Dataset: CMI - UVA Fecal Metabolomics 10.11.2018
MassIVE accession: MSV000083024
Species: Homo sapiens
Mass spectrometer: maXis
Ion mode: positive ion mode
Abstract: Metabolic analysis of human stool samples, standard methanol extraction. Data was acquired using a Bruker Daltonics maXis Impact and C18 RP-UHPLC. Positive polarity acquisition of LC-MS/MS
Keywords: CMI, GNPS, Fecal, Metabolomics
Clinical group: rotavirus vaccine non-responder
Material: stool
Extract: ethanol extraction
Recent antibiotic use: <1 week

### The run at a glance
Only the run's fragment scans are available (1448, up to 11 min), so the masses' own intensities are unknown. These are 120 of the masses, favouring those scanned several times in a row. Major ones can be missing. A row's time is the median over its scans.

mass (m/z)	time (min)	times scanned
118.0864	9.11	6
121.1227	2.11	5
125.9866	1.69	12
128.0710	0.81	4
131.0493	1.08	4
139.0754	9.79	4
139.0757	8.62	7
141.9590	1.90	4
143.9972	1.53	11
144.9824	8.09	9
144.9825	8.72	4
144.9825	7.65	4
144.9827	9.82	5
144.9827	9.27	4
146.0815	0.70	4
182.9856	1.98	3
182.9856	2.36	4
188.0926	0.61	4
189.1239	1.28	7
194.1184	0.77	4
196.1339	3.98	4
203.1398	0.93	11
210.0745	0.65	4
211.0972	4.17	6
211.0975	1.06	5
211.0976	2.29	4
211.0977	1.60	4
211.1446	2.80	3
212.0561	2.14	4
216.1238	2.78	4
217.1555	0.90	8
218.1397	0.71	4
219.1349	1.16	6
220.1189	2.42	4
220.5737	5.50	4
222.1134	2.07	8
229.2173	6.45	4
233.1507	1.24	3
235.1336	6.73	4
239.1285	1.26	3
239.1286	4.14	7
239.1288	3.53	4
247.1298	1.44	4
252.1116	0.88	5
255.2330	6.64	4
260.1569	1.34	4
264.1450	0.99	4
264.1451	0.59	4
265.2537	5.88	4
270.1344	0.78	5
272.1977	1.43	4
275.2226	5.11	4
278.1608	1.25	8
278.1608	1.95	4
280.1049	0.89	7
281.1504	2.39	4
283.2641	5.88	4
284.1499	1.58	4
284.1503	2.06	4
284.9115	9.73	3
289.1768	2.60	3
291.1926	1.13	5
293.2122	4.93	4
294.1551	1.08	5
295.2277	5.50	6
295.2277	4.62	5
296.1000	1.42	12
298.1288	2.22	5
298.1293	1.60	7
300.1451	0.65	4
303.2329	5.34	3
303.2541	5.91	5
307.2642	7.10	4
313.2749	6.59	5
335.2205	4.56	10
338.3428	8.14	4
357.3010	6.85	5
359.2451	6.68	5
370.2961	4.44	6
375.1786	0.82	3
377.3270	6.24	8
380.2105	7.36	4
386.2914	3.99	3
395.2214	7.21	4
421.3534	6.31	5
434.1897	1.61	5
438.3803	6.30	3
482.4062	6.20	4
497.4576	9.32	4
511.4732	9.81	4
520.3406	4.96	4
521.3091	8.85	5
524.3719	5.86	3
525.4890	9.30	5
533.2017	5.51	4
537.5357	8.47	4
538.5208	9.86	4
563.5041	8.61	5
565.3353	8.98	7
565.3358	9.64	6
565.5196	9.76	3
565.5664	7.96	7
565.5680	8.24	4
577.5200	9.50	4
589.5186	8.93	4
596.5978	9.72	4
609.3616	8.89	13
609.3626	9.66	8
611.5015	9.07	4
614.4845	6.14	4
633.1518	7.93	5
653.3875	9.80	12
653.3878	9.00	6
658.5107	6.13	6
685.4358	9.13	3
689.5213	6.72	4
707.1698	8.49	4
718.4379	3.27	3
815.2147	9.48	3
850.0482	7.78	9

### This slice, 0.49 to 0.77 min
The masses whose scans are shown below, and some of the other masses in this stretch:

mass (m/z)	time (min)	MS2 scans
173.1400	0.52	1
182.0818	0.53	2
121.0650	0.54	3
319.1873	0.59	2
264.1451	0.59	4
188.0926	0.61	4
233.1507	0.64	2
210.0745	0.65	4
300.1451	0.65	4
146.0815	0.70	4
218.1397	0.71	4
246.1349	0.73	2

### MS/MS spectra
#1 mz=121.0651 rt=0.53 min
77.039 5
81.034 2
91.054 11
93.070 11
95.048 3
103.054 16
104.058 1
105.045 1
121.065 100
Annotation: The ion is C8H9O+.
Annotated peaks:
121.065 C8H9O+ precursor
103.054 C8H7+ (H2O lost)
95.048 C6H7O+ (C2H2 lost)
93.070 C7H9+ (CO lost)
91.054 C7H7+ (CH2O lost)
81.034 C5H5O+ (C3H4 lost)
77.039 C6H5+ (C2H4O lost)

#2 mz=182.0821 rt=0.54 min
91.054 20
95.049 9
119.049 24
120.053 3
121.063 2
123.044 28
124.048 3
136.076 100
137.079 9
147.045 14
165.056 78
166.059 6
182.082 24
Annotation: The ion is C9H12NO3+.
Annotated peaks:
182.082 C9H12NO3+ precursor
165.056 C9H9O3+ (NH3 lost)
147.045 C9H7O2+ (H2O + NH3 lost)
136.076 C8H10NO+ (CH2O2 lost)
123.044 C7H7O2+ (C2H5NO lost)
119.049 C8H7O+ (CH5NO2 lost)
95.049 C6H7O+ (C3H5NO2 lost)
91.054 C7H7+ (C2H5NO3 lost)

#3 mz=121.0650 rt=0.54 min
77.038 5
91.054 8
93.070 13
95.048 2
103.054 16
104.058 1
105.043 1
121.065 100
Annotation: The ion is C8H9O+.
Annotated peaks:
121.065 C8H9O+ precursor
103.054 C8H7+ (H2O lost)
95.048 C6H7O+ (C2H2 lost)
93.070 C7H9+ (CO lost)
91.054 C7H7+ (CH2O lost)
77.038 C6H5+ (C2H4O lost)

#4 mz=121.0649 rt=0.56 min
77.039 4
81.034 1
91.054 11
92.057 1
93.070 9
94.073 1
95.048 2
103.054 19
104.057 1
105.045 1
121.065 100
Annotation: The ion is C8H9O+.
Annotated peaks:
121.065 C8H9O+ precursor
103.054 C8H7+ (H2O lost)
93.070 C7H9+ (CO lost)
91.054 C7H7+ (CH2O lost)
81.034 C5H5O+ (C3H4 lost)
77.039 C6H5+ (C2H4O lost)

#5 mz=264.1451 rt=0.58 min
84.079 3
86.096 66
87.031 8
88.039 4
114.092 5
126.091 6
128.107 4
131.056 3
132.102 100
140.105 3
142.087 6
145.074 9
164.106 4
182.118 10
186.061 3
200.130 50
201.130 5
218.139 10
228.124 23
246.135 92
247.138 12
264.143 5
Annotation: Likely formula C11H21NO6 ([M+H]+, ion C11H22NO6+).
Structure candidates for C11H21NO6 [M+H]+, most likely first:
0.08 CC(C)CC(NCC(=O)C(O)C(O)CO)C(=O)O
0.03 CC(C)CC(NC1OC(CO)C(O)C1O)C(=O)O (in silico)
0.03 CC(C)CC(NC(=O)CC(O)C(O)CO)C(=O)O (in silico)
0.86 something else
Annotated peaks:
264.143 C11H22NO6+ precursor
228.124 C11H18NO4+ (2 H2O lost)
218.139 C10H20NO4+ (CH2O2 lost)
182.118 C10H16NO2+
142.087 C7H12NO2+ (C4H10O4 lost)
132.102 C6H14NO2+ (C5H8O4 lost)
126.091 C7H12NO+ (C4H10O5 lost)
114.092 C6H12NO+ (C5H10O5 lost)
86.096 C5H12N+ (C6H10O6 lost)

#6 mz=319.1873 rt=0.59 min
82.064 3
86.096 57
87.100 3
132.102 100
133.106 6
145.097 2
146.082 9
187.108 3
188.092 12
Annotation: Likely formula C14H26N2O6 ([M+H]+, ion C14H27N2O6+). Class: Carboxylic acids and derivatives.
Annotated peaks:
188.092 C8H14NO4+ (C6H13NO2 lost)
146.082 C6H12NO3+ (C8H15NO3 lost)
132.102 C6H14NO2+ (C8H13NO4 lost)
86.096 C5H12N+

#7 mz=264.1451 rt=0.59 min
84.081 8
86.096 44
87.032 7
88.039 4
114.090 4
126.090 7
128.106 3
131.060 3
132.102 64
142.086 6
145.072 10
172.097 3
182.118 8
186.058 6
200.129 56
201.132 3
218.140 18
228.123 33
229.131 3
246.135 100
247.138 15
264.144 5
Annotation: Likely formula C11H21NO6 ([M+H]+, ion C11H22NO6+).
Structure candidates for C11H21NO6 [M+H]+, most likely first:
0.08 CC(C)CC(NCC(=O)C(O)C(O)CO)C(=O)O
0.03 CC(C)CC(NC1OC(CO)C(O)C1O)C(=O)O (in silico)
0.03 CC(C)CC(NC(=O)CC(O)C(O)CO)C(=O)O (in silico)
0.86 something else
Annotated peaks:
264.144 C11H22NO6+ precursor
246.135 C11H20NO5+ (H2O lost)
228.123 C11H18NO4+ (2 H2O lost)
200.129 C10H18NO3+ (CH2O2 + H2O lost)
182.118 C10H16NO2+
142.086 C7H12NO2+ (C4H10O4 lost)
132.102 C6H14NO2+ (C5H8O4 lost)
88.039 C3H6NO2+ (C8H16O4 lost)
86.096 C5H12N+ (C6H10O6 lost)
84.081 C5H10N+ (C6H12O6 lost)

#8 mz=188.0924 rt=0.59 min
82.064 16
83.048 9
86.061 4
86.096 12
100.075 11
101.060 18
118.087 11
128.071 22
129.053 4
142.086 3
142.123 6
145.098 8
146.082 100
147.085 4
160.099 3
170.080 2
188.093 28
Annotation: The ion is C8H14NO4+.
Annotated peaks:
188.093 C8H14NO4+ precursor
146.082 C6H12NO3+ (C2H2O lost)
128.071 C6H10NO2+ (C2H4O2 lost)
118.087 C5H12NO2+ (C3H2O2 lost)
101.060 C5H9O2+ (C3H5NO2 lost)
100.075 C5H10NO+ (C3H4O3 lost)
86.096 C5H12N+ (C3H2O4 lost)
86.061 C4H8NO+ (C4H6O3 lost)

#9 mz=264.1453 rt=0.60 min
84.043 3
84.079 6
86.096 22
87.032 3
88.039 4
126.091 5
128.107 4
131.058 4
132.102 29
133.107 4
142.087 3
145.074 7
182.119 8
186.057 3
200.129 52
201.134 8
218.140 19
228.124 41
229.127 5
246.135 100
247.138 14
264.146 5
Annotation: Level 3: related to the [M+H]+ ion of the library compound, CC(C)CC(NC(C=O)C(O)C(O)C(O)CO)C(=O)O, with -CH2O (-30.0106 Da). That gives C11H21NO6 ([M+H]+). The scaffold is a hypothesis.
Annotated peaks:
264.146 C11H22NO6+ precursor
246.135 C11H20NO5+ (H2O lost)
228.124 C11H18NO4+ (2 H2O lost)
218.140 C10H20NO4+ (CH2O2 lost)
200.129 C10H18NO3+ (CH2O2 + H2O lost)
182.119 C10H16NO2+
132.102 C6H14NO2+ (C5H8O4 lost)
128.107 C7H14NO+ (C4H8O5 lost)
88.039 C3H6NO2+ (C8H16O4 lost)
86.096 C5H12N+ (C6H10O6 lost)

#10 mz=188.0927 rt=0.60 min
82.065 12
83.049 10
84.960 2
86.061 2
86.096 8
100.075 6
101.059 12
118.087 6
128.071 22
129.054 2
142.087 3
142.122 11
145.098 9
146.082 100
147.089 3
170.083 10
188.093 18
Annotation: The ion is C8H14NO4+.
Annotated peaks:
188.093 C8H14NO4+ precursor
146.082 C6H12NO3+ (C2H2O lost)
128.071 C6H10NO2+ (C2H4O2 lost)
118.087 C5H12NO2+ (C3H2O2 lost)
101.059 C5H9O2+ (C3H5NO2 lost)
86.096 C5H12N+ (C3H2O4 lost)
83.049 C5H7O+ (C3H7NO3 lost)
82.065 C5H8N+ (C3H6O4 lost)

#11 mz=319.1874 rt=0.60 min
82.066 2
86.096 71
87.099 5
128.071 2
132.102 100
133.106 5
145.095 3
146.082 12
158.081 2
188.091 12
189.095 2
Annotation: Likely formula C14H26N2O6 ([M+H]+, ion C14H27N2O6+).
Annotated peaks:
188.091 C8H14NO4+ (C6H13NO2 lost)
146.082 C6H12NO3+ (C8H15NO3 lost)
132.102 C6H14NO2+ (C8H13NO4 lost)
86.096 C5H12N+

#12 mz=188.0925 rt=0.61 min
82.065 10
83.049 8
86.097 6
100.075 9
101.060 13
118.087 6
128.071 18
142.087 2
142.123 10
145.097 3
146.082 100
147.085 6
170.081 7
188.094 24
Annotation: The ion is C8H14NO4+.
Annotated peaks:
188.094 C8H14NO4+ precursor
170.081 C8H12NO3+ (H2O lost)
146.082 C6H12NO3+ (C2H2O lost)
128.071 C6H10NO2+ (C2H4O2 lost)
118.087 C5H12NO2+ (C3H2O2 lost)
101.060 C5H9O2+ (C3H5NO2 lost)
100.075 C5H10NO+ (C3H4O3 lost)
86.097 C5H12N+ (C3H2O4 lost)
83.049 C5H7O+ (C3H7NO3 lost)
82.065 C5H8N+ (C3H6O4 lost)

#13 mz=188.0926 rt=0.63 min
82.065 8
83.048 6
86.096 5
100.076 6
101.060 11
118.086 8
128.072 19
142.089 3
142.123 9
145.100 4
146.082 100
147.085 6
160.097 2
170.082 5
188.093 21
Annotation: The ion is C8H14NO4+.
Annotated peaks:
188.093 C8H14NO4+ precursor
170.082 C8H12NO3+ (H2O lost)
146.082 C6H12NO3+ (C2H2O lost)
128.072 C6H10NO2+ (C2H4O2 lost)
118.086 C5H12NO2+ (C3H2O2 lost)
101.060 C5H9O2+ (C3H5NO2 lost)
100.076 C5H10NO+ (C3H4O3 lost)
86.096 C5H12N+ (C3H2O4 lost)
83.048 C5H7O+ (C3H7NO3 lost)
82.065 C5H8N+ (C3H6O4 lost)

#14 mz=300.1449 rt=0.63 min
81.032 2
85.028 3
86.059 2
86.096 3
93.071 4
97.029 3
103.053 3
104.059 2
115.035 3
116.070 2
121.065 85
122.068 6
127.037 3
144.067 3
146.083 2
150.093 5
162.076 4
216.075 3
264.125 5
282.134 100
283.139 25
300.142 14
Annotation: Likely formula C14H21NO6 ([M+H]+, ion C14H22NO6+).
Structure candidates for C14H21NO6 [M+H]+, most likely first:
0.06 Oc1ccc(CCNCC2(O)OCC(O)C(O)C2O)cc1 (in silico)
0.05 OCC1OC(O)(CNCCc2ccc(O)cc2)C(O)C1O (in silico)
0.89 something else
Annotated peaks:
300.142 C14H22NO6+ precursor
282.134 C14H20NO5+ (H2O lost)
121.065 C8H9O+ (C6H13NO5 lost)
93.071 C7H9+

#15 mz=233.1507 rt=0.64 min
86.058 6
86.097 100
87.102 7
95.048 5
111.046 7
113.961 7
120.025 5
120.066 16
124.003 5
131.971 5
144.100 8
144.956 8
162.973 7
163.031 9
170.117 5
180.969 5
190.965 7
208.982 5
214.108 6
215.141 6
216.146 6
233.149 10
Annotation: The ion is C10H21N2O4+.
Annotated peaks:
233.149 C10H21N2O4+ precursor
170.117 C9H16NO2+ (CH5NO2 lost)
120.066 C4H10NO3+ (C6H11NO lost)
95.048 C6H7O+
86.097 C5H12N+ (C5H9NO4 lost)

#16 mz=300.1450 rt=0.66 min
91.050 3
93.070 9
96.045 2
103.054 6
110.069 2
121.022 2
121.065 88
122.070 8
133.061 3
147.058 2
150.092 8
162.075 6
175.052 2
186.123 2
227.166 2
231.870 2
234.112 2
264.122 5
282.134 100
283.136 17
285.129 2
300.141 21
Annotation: Likely formula C14H21NO6 ([M+H]+, ion C14H22NO6+).
Structure candidates for C14H21NO6 [M+H]+, most likely first:
0.06 Oc1ccc(CCNCC2(O)OCC(O)C(O)C2O)cc1 (in silico)
0.05 OCC1OC(O)(CNCCc2ccc(O)cc2)C(O)C1O (in silico)
0.89 something else
Annotated peaks:
300.141 C14H22NO6+ precursor
282.134 C14H20NO5+ (H2O lost)
150.092 C9H12NO+ (C5H10O5 lost)
121.065 C8H9O+ (C6H13NO5 lost)
103.054 C8H7+ (C6H15NO6 lost)
93.070 C7H9+

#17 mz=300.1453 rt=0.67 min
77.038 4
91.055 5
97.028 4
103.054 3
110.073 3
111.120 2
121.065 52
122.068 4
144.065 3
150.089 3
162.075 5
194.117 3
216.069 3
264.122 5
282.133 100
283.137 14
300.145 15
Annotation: Likely formula C14H21NO6 ([M+H]+, ion C14H22NO6+).
Structure candidates for C14H21NO6 [M+H]+, most likely first:
0.06 Oc1ccc(CCNCC2(O)OCC(O)C(O)C2O)cc1 (in silico)
0.05 OCC1OC(O)(CNCCc2ccc(O)cc2)C(O)C1O (in silico)
0.89 something else
Annotated peaks:
300.145 C14H22NO6+ precursor
282.133 C14H20NO5+ (H2O lost)
264.122 C14H18NO4+ (2 H2O lost)
121.065 C8H9O+ (C6H13NO5 lost)
97.028 C5H5O2+
91.055 C7H7+

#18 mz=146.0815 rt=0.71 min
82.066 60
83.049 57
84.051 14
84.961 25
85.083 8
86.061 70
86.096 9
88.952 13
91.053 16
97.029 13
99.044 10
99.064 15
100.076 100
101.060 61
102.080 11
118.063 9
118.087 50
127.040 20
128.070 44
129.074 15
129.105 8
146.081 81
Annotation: Likely formula C6H11NO3 ([M+H]+, ion C6H12NO3+).
Annotated peaks:
146.081 C6H12NO3+ precursor
118.087 C5H12NO2+ (CO lost)
101.060 C5H9O2+ (CH3NO lost)
100.076 C5H10NO+ (CH2O2 lost)
99.044 C5H7O2+ (CH5NO lost)
97.029 C5H5O2+
86.061 C4H8NO+ (C2H4O2 lost)
83.049 C5H7O+ (CH5NO2 lost)
82.066 C5H8N+ (CH2O2 + H2O lost)

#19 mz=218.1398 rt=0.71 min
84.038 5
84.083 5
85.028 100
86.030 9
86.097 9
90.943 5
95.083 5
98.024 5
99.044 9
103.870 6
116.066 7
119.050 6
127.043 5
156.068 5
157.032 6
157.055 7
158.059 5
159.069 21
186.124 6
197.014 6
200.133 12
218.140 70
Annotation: The ion is C10H20NO4+.
Annotated peaks:
218.140 C10H20NO4+ precursor
119.050 C8H7O+
99.044 C5H7O2+ (C5H13NO2 lost)
98.024 C4H4NO2+
86.097 C5H12N+ (C5H8O4 lost)
85.028 C4H5O2+ (C6H15NO2 lost)

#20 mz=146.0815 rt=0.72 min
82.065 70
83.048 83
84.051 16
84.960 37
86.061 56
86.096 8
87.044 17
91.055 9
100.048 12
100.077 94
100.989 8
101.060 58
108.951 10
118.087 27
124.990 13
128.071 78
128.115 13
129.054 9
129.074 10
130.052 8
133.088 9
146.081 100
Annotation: Likely formula C6H11NO3 ([M+H]+, ion C6H12NO3+). This scan alone may not settle the call.
Annotated peaks:
146.081 C6H12NO3+ precursor
129.054 C6H9O3+ (NH3 lost)
128.071 C6H10NO2+ (H2O lost)
118.087 C5H12NO2+ (CO lost)
101.060 C5H9O2+ (CH3NO lost)
87.044 C4H7O2+ (C2H5NO lost)
86.061 C4H8NO+ (C2H4O2 lost)
82.065 C5H8N+ (CH2O2 + H2O lost)

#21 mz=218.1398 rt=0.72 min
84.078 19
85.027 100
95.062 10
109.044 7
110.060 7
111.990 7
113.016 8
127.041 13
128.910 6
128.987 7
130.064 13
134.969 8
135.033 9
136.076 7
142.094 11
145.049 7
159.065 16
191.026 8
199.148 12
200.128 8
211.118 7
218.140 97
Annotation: The ion is C10H20NO4+.

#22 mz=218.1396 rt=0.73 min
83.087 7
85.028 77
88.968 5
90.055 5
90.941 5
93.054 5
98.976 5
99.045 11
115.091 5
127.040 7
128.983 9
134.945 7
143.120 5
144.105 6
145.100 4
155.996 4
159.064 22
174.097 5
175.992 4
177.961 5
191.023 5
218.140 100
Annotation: The ion is C10H20NO4+.
Annotated peaks:
218.140 C10H20NO4+ precursor
159.064 C7H11O4+ (C3H9N lost)
99.045 C5H7O2+ (C5H13NO2 lost)
93.054 C3H9O3+ (C7H11NO lost)
90.055 C3H8NO2+ (C7H12O2 lost)
85.028 C4H5O2+ (C6H15NO2 lost)

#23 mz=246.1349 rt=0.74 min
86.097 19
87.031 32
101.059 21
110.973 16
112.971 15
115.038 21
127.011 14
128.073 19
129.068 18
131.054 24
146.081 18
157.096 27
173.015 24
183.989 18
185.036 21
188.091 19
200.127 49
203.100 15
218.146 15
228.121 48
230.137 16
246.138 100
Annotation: Small ions: 146.081 C6H12NO3+, 86.097 C5H12N+. Often a marker: 86.097 (leucine or isoleucine immonium); isomers are possible.

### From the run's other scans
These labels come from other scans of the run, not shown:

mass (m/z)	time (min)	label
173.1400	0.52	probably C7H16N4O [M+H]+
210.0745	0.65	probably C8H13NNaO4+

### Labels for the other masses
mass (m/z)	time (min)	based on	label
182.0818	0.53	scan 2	C9H12NO3+
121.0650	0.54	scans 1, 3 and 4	C8H9O+
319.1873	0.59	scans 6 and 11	probably C14H26N2O6 [M+H]+
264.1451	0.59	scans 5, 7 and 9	probably C11H21NO6 [M+H]+
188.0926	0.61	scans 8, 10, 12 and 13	C8H14NO4+
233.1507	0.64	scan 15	C10H21N2O4+
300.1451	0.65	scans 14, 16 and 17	probably C14H21NO6 [M+H]+
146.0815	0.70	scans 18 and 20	probably C6H11NO3 [M+H]+
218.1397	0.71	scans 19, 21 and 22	C10H20NO4+
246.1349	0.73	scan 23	unknown